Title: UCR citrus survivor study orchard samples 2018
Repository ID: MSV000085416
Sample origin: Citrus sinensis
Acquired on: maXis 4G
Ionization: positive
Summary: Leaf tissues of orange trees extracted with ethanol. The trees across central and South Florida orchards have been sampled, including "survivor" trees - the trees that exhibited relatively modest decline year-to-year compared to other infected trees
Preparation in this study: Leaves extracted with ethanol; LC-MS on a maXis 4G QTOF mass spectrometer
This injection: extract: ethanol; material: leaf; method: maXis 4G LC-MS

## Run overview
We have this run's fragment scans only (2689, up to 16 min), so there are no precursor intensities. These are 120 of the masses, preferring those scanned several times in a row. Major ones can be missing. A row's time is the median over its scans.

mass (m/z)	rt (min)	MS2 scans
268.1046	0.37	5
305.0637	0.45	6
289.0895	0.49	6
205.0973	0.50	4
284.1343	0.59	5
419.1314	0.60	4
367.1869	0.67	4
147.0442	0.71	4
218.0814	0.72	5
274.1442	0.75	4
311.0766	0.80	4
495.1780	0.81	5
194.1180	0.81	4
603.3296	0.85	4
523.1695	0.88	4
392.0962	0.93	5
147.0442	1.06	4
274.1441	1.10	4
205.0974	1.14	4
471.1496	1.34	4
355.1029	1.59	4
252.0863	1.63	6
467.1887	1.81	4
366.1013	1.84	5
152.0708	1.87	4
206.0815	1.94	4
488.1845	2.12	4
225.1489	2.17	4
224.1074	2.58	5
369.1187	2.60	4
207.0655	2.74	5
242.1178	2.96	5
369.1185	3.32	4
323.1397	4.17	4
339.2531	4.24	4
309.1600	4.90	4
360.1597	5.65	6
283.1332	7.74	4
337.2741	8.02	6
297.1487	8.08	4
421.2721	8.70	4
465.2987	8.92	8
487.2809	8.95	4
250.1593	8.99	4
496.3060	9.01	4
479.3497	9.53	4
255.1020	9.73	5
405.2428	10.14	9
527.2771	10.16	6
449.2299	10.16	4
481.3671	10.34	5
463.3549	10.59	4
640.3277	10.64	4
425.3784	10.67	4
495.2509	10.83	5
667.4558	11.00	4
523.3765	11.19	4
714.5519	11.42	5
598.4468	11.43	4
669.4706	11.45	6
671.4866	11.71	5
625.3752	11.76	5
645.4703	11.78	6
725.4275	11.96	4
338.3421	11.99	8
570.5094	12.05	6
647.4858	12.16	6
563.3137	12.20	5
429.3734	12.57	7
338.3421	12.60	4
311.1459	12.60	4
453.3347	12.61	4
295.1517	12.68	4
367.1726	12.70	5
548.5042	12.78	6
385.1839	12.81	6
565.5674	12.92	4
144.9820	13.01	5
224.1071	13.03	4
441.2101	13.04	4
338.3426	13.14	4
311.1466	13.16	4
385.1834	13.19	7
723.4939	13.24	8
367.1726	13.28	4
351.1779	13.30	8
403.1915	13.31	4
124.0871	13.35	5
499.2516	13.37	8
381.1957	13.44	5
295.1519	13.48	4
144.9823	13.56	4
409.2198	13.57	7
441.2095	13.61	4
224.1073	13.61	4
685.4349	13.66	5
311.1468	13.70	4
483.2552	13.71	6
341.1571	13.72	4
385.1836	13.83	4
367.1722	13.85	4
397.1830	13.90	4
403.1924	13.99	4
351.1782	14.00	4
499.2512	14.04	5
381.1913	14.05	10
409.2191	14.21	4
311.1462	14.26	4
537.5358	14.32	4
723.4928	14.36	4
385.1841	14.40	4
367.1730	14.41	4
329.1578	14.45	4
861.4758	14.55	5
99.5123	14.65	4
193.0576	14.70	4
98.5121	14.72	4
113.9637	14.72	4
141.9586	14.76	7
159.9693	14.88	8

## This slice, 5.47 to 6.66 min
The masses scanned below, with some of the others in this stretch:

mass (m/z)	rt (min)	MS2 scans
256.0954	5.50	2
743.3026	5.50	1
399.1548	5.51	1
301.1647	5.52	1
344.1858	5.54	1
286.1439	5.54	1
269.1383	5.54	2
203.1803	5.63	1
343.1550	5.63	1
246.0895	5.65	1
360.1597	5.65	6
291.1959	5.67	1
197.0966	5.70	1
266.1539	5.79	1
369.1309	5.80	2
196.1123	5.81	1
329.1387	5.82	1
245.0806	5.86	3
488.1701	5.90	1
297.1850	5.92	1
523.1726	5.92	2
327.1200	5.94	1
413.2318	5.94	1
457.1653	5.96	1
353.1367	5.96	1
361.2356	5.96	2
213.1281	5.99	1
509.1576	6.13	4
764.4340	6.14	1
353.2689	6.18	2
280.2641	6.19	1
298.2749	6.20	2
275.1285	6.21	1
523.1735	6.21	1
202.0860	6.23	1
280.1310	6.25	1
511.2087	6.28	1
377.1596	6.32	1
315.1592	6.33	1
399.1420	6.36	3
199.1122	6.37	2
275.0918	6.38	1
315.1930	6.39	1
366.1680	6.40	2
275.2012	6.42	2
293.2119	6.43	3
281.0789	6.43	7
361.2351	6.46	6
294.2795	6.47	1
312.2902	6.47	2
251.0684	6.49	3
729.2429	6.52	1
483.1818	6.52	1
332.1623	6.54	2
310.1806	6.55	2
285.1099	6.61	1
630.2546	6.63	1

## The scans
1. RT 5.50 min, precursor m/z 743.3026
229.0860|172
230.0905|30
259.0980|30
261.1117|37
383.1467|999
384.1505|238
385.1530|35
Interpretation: Best ion formula, uncertain: C40H48NaO12+. (p = 0.81).
Peak formulas, by exact mass: 229.0860 C14H13O3+ | 383.1467 C20H24NaO6+

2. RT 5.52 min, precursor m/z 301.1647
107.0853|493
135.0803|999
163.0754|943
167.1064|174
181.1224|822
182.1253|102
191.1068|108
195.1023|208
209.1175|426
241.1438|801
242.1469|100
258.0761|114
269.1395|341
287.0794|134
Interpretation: Likely formula C15H24O6 ([M+H]+, ion C15H25O6+). (p = 0.97).
Peak formulas, by exact mass: 107.0853 C8H11+ | 135.0803 C9H11O+ | 163.0754 C10H11O2+ | 167.1064 C10H15O2+ | 181.1224 C11H17O2+ | 191.1068 C12H15O2+ | 195.1023 C11H15O3+ | 209.1175 C12H17O3+ (C3H8O3 lost) | 241.1438 C13H21O4+ (C2H4O2 lost) | 269.1395 C14H21O5+ (CH4O lost)

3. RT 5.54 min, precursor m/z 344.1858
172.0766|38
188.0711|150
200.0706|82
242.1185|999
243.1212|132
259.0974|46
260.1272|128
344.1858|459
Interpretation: Ion formula C20H26NO4+; adduct and structure open. (p = 1.00). Likely class: Quinolines and derivatives.
Peak formulas, by exact mass: 188.0711 C11H10NO2+ | 200.0706 C12H10NO2+ | 242.1185 C15H16NO2+ | 259.0974 C15H15O4+ (C5H11N lost) | 260.1272 C15H18NO3+ (C5H8O lost) | 344.1858 precursor

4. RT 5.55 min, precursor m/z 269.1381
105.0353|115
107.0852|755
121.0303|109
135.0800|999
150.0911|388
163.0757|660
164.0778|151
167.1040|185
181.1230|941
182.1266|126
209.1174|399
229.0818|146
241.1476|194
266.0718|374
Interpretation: Ion formula C14H21O5+; adduct and structure open. (p = 1.00).
Peak formulas, by exact mass: 107.0852 C8H11+ | 135.0800 C9H11O+ | 163.0757 C10H11O2+ | 181.1230 C11H17O2+ (C3H4O3 lost) | 209.1174 C12H17O3+ (C2H4O2 lost)

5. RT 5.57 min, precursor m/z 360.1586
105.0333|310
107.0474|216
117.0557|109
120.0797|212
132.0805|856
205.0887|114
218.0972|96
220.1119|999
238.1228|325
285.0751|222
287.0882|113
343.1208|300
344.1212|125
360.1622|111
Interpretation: Likely formula C23H21NO3 ([M+H]+, ion C23H22NO3+). (p = 0.94).
Structure candidates for C23H21NO3 [M+H]+, most likely first: (2,3-diphenylmorpholin-2-yl) benzoate, O=C(OC1(c2ccccc2)OCCNC1c1ccccc1)c1ccccc1 17% | none of these 83%
Peak formulas, by exact mass: 105.0333 C7H5O+ | 117.0557 C5H9O3+ | 132.0805 C9H10N+ | 205.0887 C15H11N+• | 218.0972 C16H12N+ | 220.1119 C16H14N+ | 238.1228 C16H16NO+ | 360.1622 precursor

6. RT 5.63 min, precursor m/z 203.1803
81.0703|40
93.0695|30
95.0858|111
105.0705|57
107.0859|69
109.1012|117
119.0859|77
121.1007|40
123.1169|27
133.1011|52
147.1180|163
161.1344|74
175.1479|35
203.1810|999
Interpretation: Ion formula C15H23+; adduct and structure open. (p = 1.00).
Peak formulas, by exact mass: 81.0703 C6H9+ | 93.0695 C7H9+ | 95.0858 C7H11+ | 105.0705 C8H9+ (C7H14 lost) | 107.0859 C8H11+ (C7H12 lost) | 109.1012 C8H13+ (C7H10 lost) | 119.0859 C9H11+ (C6H12 lost) | 121.1007 C9H13+ (C6H10 lost) | 123.1169 C9H15+ (C6H8 lost) | 133.1011 C10H13+ (C5H10 lost) | 175.1479 C13H19+ (C2H4 lost) | 203.1810 precursor

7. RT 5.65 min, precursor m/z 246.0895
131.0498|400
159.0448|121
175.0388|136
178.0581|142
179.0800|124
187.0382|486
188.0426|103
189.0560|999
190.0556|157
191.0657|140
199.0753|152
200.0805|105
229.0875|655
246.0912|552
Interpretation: Ion formula C15H13NNaO+; adduct and structure open. This ion alone may not settle the call. (p = 0.93).
Peak formulas, by exact mass: 131.0498 C9H7O+ | 175.0388 C11H6NNa+• | 189.0560 C12H8NNa+• | 229.0875 C15H12NNa+• | 246.0912 precursor

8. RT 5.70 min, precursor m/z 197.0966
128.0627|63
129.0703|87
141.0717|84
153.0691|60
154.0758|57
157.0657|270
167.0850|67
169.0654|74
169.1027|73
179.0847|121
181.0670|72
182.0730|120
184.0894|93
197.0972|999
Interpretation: Ion formula C14H13O+; adduct and structure open. (p = 0.98).
Peak formulas, by exact mass: 128.0627 C10H8+• | 129.0703 C10H9+ (C4H4O lost) | 153.0691 C12H9+ (C2H4O lost) | 157.0657 C11H9O+ (C3H4 lost) | 167.0850 C13H11+ (CH2O lost) | 169.0654 C12H9O+ (C2H4 lost) | 179.0847 C14H11+ (H2O lost) | 182.0730 C13H10O+• | 184.0894 C13H12O+• | 197.0972 precursor

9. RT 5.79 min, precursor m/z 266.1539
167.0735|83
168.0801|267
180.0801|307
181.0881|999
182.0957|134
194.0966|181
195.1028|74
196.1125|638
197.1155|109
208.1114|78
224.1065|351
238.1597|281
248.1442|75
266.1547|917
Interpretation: Ion formula C18H20NO+; adduct and structure open. (p = 1.00).
Peak formulas, by exact mass: 168.0801 C12H10N+ (C6H10O lost) | 180.0801 C13H10N+ (C5H10O lost) | 181.0881 C13H11N+• | 182.0957 C13H12N+ (C5H8O lost) | 194.0966 C14H12N+ (C4H8O lost) | 196.1125 C14H14N+ (C4H6O lost) | 208.1114 C15H14N+ (C3H6O lost) | 224.1065 C15H14NO+ (C3H6 lost) | 238.1597 C17H20N+ (CO lost) | 248.1442 C18H18N+ (H2O lost) | 266.1547 precursor

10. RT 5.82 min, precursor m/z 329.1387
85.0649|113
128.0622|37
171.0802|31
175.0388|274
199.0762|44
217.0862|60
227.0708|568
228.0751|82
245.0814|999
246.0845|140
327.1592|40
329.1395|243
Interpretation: Ion formula C19H21O5+; adduct and structure open. (p = 1.00). Likely class: Coumarins and derivatives.
Peak formulas, by exact mass: 85.0649 C5H9O+ | 175.0388 C10H7O3+ | 199.0762 C13H11O2+ | 217.0862 C13H13O3+ | 227.0708 C14H11O3+ | 245.0814 C14H13O4+ (C5H8O lost) | 329.1395 precursor

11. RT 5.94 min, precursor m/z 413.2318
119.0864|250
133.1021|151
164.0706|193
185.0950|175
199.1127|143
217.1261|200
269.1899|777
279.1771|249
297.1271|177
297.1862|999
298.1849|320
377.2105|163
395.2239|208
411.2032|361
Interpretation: Likely formula C25H32O5 ([M+H]+, ion C25H33O5+). (p = 0.78).
Peak formulas, by exact mass: 119.0864 C9H11+ | 133.1021 C10H13+ | 199.1127 C14H15O+ | 269.1899 C19H25O+ | 297.1271 C22H17O+ | 297.1862 C20H25O2+ | 377.2105 C25H29O3+ (2 H2O lost)

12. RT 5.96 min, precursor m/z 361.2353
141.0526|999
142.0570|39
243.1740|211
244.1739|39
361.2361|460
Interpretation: Likely formula C20H34O4 ([M+Na]+, ion C20H34NaO4+). (p = 0.98). Likely class: Prenol lipids.
Peak formulas, by exact mass: 141.0526 C5H10NaO3+ | 243.1740 C17H23O+ | 361.2361 precursor

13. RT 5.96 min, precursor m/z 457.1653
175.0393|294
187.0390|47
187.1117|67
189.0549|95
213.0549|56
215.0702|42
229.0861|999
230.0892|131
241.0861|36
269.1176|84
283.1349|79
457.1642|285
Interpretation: Best ion formula, uncertain: C28H25O6+. (p = 0.82).
Peak formulas, by exact mass: 175.0393 C10H7O3+ | 187.0390 C11H7O3+ | 187.1117 C13H15O+ | 189.0549 C11H9O3+ | 213.0549 C13H9O3+ | 215.0702 C13H11O3+ | 229.0861 C14H13O3+ | 269.1176 C17H17O3+ | 457.1642 precursor

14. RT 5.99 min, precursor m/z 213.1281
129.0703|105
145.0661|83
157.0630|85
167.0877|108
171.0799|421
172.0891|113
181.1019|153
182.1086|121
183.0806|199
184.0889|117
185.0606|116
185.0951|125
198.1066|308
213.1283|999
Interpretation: Ion formula C15H17O+; adduct and structure open. (p = 1.00).
Peak formulas, by exact mass: 129.0703 C10H9+ (C5H8O lost) | 171.0799 C12H11O+ (C3H6 lost) | 172.0891 C12H12O+• | 181.1019 C14H13+ (CH4O lost) | 182.1086 C14H14+• | 183.0806 C13H11O+ (C2H6 lost) | 184.0889 C13H12O+• | 213.1283 precursor

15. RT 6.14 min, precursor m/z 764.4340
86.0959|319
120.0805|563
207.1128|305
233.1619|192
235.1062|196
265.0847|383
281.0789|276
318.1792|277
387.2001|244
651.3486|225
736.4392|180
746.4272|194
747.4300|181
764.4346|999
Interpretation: Losses from the precursor: CO to 736.4392. Fragments with one fitting formula: 120.0805 C8H10N+, 86.0959 C5H12N+. Commonly read as 120.0805 (phenylalanine immonium), 86.0959 (leucine or isoleucine immonium), though other structures fit.

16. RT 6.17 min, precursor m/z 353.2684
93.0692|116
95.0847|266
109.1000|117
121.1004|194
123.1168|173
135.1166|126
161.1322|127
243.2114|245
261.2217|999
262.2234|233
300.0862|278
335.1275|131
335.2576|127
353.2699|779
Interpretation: Likely formula C21H36O4 ([M+H]+, ion C21H37O4+). (p = 0.97). Likely class: Fatty Acyls.
Peak formulas, by exact mass: 93.0692 C7H9+ | 95.0847 C7H11+ | 121.1004 C9H13+ | 123.1168 C9H15+ | 135.1166 C10H15+ | 161.1322 C12H17+ | 243.2114 C18H27+ | 261.2217 C18H29O+ (C3H8O3 lost) | 335.2576 C21H35O3+ (H2O lost) | 353.2699 precursor

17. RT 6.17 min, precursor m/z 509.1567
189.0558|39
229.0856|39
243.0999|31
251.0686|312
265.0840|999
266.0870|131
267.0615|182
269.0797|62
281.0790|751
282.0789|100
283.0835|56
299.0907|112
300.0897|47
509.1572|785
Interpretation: Likely formula C29H26O7 ([M+Na]+, ion C29H26NaO7+). (p = 0.92).
Peak formulas, by exact mass: 251.0686 C14H12NaO3+ | 265.0840 C15H14NaO3+ | 269.0797 C14H14NaO4+ | 281.0790 C15H14NaO4+ | 509.1572 precursor

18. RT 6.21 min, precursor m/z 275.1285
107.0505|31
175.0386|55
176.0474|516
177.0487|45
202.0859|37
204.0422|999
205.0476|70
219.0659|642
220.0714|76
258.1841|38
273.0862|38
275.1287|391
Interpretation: C16H18O4, [M+H]+: O-Methylcedrelopsin or an isomer (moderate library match). c1(OC)c(OC)cc2ccc(=O)oc2c1CC=C(C)C. Class: Phenylpropanoids and polyketides / Coumarins and derivatives.
Peak formulas, by exact mass: 176.0474 C10H8O3+• | 204.0422 C11H8O4+• | 219.0659 C12H11O4+ (C4H8 lost) | 275.1287 precursor

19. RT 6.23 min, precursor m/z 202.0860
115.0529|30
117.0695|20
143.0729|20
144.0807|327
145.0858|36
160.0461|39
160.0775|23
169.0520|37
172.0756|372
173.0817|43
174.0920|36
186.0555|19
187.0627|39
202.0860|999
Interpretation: Ion formula C12H12NO2+; adduct and structure open. (p = 0.99).
Peak formulas, by exact mass: 117.0695 C9H9+ (C3H3NO2 lost) | 144.0807 C10H10N+ (C2H2O2 lost) | 169.0520 C11H7NO+• | 172.0756 C11H10NO+ (CH2O lost) | 174.0920 C11H12NO+ (CO lost) | 186.0555 C11H8NO2+ (CH4 lost) | 187.0627 C11H9NO2+• | 202.0860 precursor

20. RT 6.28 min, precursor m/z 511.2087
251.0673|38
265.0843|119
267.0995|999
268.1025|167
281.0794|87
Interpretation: Ion formula C30H32NaO6+; adduct and structure open. (p = 0.94).
Peak formulas, by exact mass: 265.0843 C15H14NaO3+ | 267.0995 C15H16NaO3+ | 281.0794 C15H14NaO4+

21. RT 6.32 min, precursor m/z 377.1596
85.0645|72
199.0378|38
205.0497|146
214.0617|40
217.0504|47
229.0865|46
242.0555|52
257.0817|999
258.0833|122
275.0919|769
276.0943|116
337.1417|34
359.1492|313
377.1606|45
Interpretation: Likely formula C20H24O7 ([M+H]+, ion C20H25O7+). (p = 0.98). Likely class: Coumarins and derivatives.
Peak formulas, by exact mass: 85.0645 C5H9O+ | 205.0497 C11H9O4+ | 217.0504 C12H9O4+ | 229.0865 C14H13O3+ | 257.0817 C15H13O4+ | 275.0919 C15H15O5+ | 359.1492 C20H23O6+ (H2O lost) | 377.1606 precursor

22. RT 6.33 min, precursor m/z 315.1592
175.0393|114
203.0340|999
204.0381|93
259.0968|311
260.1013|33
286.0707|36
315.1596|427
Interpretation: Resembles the [M+H]+ spectrum of Licoflavone B (CC(C)=CCc1cc(-c2cc(=O)c3cc(CC=C(C)C)c(O)cc3o2)ccc1O, m/z 391.1904); the precursor differs by -C6H4. 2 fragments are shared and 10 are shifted. So [M+H]+ of C19H22O4. The scaffold is a hypothesis.
Peak formulas, by exact mass: 175.0393 C10H7O3+ | 203.0340 C11H7O4+ | 259.0968 C15H15O4+ (C4H8 lost) | 315.1596 precursor

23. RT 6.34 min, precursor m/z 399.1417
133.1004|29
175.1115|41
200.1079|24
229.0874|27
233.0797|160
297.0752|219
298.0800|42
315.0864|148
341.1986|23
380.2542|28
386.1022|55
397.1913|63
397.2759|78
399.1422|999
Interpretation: Elutes with scan 21, and the two masses fit one molecule, C20H24O7, as [M+H]+ there and [M+Na]+ here. So this ion is probably C20H24NaO7+.
Structure candidates for C20H24O7 [M+Na]+, most likely first: Budlein A isolvalerate, C=C1C(=O)OC2C=C(CO)C3=CC(=O)C(C)(CC(OC(=O)CC(C)C)C12)O3 13% | C=C1C(=O)OC2C=C(CO)C3=CC(=O)C(C)(CC(OC(=O)C(C)CC)C12)O3 3% | C=C1C2=CC(=O)C(C)(CC(OC(=O)CC(C)C)C3C(=C)C(=O)OC3C1O)O2 3% | none of these 81%
Peak formulas, by exact mass: 133.1004 C10H13+ | 175.1115 C12H15O+ | 233.0797 C11H14NaO4+ | 297.0752 C17H13O5+ | 315.0864 C17H15O6+ | 399.1422 precursor

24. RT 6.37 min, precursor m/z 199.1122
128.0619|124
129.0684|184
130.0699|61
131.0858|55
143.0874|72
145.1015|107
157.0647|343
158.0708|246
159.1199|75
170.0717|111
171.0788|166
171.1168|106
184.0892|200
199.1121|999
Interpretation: Ion formula C14H15O+; adduct and structure open. This scan alone may not settle the call.

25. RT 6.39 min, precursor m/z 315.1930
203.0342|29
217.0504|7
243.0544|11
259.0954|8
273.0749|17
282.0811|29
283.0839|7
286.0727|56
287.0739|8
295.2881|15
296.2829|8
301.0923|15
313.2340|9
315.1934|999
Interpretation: Best ion formula, uncertain: C18H28NaO3+. Possibly formed in the source.

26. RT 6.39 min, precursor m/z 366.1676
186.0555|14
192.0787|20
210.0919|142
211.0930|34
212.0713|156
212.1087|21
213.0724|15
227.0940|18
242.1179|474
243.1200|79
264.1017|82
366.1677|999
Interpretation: Likely formula C20H25NO4 ([M+Na]+, ion C20H25NNaO4+). (p = 0.91). Likely class: Quinolines and derivatives.
Peak formulas, by exact mass: 192.0787 C12H11NNa+ | 210.0919 C14H12NO+ | 212.0713 C13H10NO2+ | 242.1179 C15H16NO2+ | 264.1017 C17H14NO2+ | 366.1677 precursor

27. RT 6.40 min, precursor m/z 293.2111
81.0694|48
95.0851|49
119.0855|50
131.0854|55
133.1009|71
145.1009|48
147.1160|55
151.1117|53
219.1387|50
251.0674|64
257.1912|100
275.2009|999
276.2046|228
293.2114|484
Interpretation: Likely formula C18H28O3 ([M+H]+, ion C18H29O3+). (p = 0.83).
Structure candidates for C18H28O3 [M+H]+, most likely first: 10-OPDA, CCC=CCC1C=CC(=O)C1CCCCCCCC(=O)O 11% | 8-[3-oxo-2-[(E)-pent-2-enyl]cyclopenten-1-yl]octanoic acid, CCC=CCC1=C(CCCCCCCC(=O)O)CCC1=O 11% | none of these 78%
Peak formulas, by exact mass: 81.0694 C6H9+ | 95.0851 C7H11+ | 119.0855 C9H11+ | 131.0854 C10H11+ | 133.1009 C10H13+ | 145.1009 C11H13+ | 147.1160 C11H15+ | 151.1117 C10H15O+ | 219.1387 C14H19O2+ (C4H10O lost) | 257.1912 C18H25O+ (2 H2O lost) | 275.2009 C18H27O2+ (H2O lost) | 293.2114 precursor

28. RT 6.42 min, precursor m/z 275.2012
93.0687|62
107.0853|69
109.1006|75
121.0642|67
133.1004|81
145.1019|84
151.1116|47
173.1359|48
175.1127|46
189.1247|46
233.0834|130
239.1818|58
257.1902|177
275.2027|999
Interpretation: Losses from the precursor: H2O to 257.1902. Fragments with one fitting formula: 145.1019 C11H13+, 109.1006 C8H13+, 107.0853 C8H11+.

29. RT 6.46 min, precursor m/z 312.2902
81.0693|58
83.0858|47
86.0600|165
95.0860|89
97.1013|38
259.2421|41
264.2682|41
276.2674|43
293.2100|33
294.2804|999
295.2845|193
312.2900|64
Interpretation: A weak lead: SPB 19:2;O2, C19H37NO2, [M+H]+. (p = 0.51).
Peak formulas, by exact mass: 81.0693 C6H9+ | 83.0858 C6H11+ | 86.0600 C4H8NO+ | 95.0860 C7H11+ | 259.2421 C19H31+ (2 H2O + NH3 lost) | 264.2682 C18H34N+ (CH4O2 lost) | 294.2804 C19H36NO+ (H2O lost) | 312.2900 precursor

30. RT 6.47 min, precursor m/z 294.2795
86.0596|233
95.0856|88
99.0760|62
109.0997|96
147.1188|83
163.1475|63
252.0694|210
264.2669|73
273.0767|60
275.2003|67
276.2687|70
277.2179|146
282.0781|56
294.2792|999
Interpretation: Ion formula C19H36NO+; adduct and structure open.

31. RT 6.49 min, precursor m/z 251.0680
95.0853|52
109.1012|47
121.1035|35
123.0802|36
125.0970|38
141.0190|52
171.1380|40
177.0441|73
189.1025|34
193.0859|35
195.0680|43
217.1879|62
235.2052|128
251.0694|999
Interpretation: Fragments with one fitting formula: 141.0190 C6H5O4+, 125.0970 C8H13O+, 109.1012 C8H13+, 95.0853 C7H11+.

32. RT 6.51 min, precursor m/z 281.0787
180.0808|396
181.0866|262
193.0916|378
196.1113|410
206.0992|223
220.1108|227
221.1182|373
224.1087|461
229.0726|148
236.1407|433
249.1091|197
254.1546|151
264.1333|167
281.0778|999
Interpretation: Best ion formula, uncertain: C15H14NaO4+. This scan alone may not settle the call. Some main peaks are unassigned, so the spectrum may be mixed.

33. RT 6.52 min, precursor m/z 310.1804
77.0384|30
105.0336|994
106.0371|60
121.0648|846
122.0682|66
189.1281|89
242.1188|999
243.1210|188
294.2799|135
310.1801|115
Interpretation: Ion formula C20H24NO2+; adduct and structure open. (p = 1.00). Likely class: Benzene and substituted derivatives.
Peak formulas, by exact mass: 105.0336 C7H5O+ | 121.0648 C8H9O+ | 189.1281 C13H17O+ | 242.1188 C15H16NO2+ (C5H8 lost) | 310.1801 precursor

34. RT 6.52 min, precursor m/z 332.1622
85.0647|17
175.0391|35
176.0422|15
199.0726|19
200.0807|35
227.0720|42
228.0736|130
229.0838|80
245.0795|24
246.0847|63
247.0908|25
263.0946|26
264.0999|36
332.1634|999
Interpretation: Ion formula C20H23NNaO2+; adduct and structure open. This ion alone may not settle the call.

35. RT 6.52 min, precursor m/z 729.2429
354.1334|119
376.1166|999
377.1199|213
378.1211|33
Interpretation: Ion formula C40H38N2NaO10+; adduct and structure open. (p = 0.92).
Peak formulas, by exact mass: 354.1334 C20H20NO5+ | 376.1166 C20H19NNaO5+

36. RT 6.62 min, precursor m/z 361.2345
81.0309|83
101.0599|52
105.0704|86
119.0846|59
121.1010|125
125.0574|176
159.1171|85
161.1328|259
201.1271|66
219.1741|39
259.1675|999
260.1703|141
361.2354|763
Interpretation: Likely formula C20H34O4 ([M+Na]+, ion C20H34NaO4+). (p = 0.96). Likely class: Prenol lipids.
Peak formulas, by exact mass: 81.0309 C3H6NaO+ | 101.0599 C5H9O2+ | 105.0704 C8H9+ | 121.1010 C9H13+ | 125.0574 C5H10NaO2+ | 159.1171 C12H15+ | 161.1328 C12H17+ | 259.1675 C15H24NaO2+ | 361.2354 precursor

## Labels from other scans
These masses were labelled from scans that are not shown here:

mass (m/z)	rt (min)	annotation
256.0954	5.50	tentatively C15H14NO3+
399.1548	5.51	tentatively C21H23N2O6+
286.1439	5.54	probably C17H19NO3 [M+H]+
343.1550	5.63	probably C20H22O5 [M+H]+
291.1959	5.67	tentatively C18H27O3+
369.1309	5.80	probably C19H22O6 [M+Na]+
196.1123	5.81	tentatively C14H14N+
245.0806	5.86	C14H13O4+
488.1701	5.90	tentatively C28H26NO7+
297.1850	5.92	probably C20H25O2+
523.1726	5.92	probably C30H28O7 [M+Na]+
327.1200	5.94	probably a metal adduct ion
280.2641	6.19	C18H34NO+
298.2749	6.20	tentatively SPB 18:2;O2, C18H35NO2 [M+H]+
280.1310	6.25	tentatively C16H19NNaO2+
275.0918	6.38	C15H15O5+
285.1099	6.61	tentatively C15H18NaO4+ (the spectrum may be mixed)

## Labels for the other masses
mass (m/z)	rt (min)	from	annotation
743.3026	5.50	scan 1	tentatively C40H48NaO12+
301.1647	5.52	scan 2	probably C15H24O6 [M+H]+
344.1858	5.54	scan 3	C20H26NO4+
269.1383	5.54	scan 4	C14H21O5+
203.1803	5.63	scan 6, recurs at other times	C15H23+ (perhaps background, or a peak's tail)
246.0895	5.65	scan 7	probably C15H13NNaO+
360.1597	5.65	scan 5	probably C23H21NO3 [M+H]+
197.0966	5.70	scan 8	C14H13O+
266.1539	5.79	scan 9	C18H20NO+
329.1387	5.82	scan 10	C19H21O5+
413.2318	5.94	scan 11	probably C25H32O5 [M+H]+
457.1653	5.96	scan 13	tentatively C28H25O6+
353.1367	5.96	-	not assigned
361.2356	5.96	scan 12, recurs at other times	probably C20H34O4 [M+Na]+ (perhaps background, or a peak's tail)
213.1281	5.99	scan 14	C15H17O+
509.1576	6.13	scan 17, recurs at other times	probably C29H26O7 [M+Na]+ (perhaps background, or a peak's tail)
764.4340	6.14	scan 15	not assigned
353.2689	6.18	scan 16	probably C21H36O4 [M+H]+
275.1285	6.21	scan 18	tentatively O-Methylcedrelopsin or an isomer, C16H18O4 [M+H]+
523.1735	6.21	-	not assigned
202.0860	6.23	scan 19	C12H12NO2+
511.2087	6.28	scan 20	C30H32NaO6+
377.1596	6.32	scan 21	probably C20H24O7 [M+H]+
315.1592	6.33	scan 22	probably C19H22O4 [M+H]+
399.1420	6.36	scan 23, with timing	probably [M+Na]+ of the molecule that gives 377.1596 (C20H24O7)
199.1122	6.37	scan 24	probably C14H15O+
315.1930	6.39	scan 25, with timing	probably [M+Na]+ of the molecule that gives 293.2119 (C18H28O3)
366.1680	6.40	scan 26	probably C20H25NO4 [M+Na]+
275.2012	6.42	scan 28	not assigned
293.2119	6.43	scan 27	probably C18H28O3 [M+H]+
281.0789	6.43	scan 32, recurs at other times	tentatively C15H14NaO4+ (the spectrum may be mixed) (perhaps background, or a peak's tail)
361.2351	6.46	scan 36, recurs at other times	probably C20H34O4 [M+Na]+ (perhaps background, or a peak's tail)
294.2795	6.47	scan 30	probably C19H36NO+
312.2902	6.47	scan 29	tentatively SPB 19:2;O2, C19H37NO2 [M+H]+
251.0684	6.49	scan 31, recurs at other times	not assigned (perhaps background, or a peak's tail)
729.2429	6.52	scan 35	C40H38N2NaO10+
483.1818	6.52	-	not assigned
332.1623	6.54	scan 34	probably C20H23NNaO2+
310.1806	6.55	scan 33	C20H24NO2+
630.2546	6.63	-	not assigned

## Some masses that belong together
- At 6.32 min, 2 masses probably come from one molecule, C20H24O7: 377.1596 [M+H]+ and 399.1420 [M+Na]+.
- At 6.43 min, 2 masses probably come from one molecule, C18H28O3: 293.2119 [M+H]+ and 315.1930 [M+Na]+.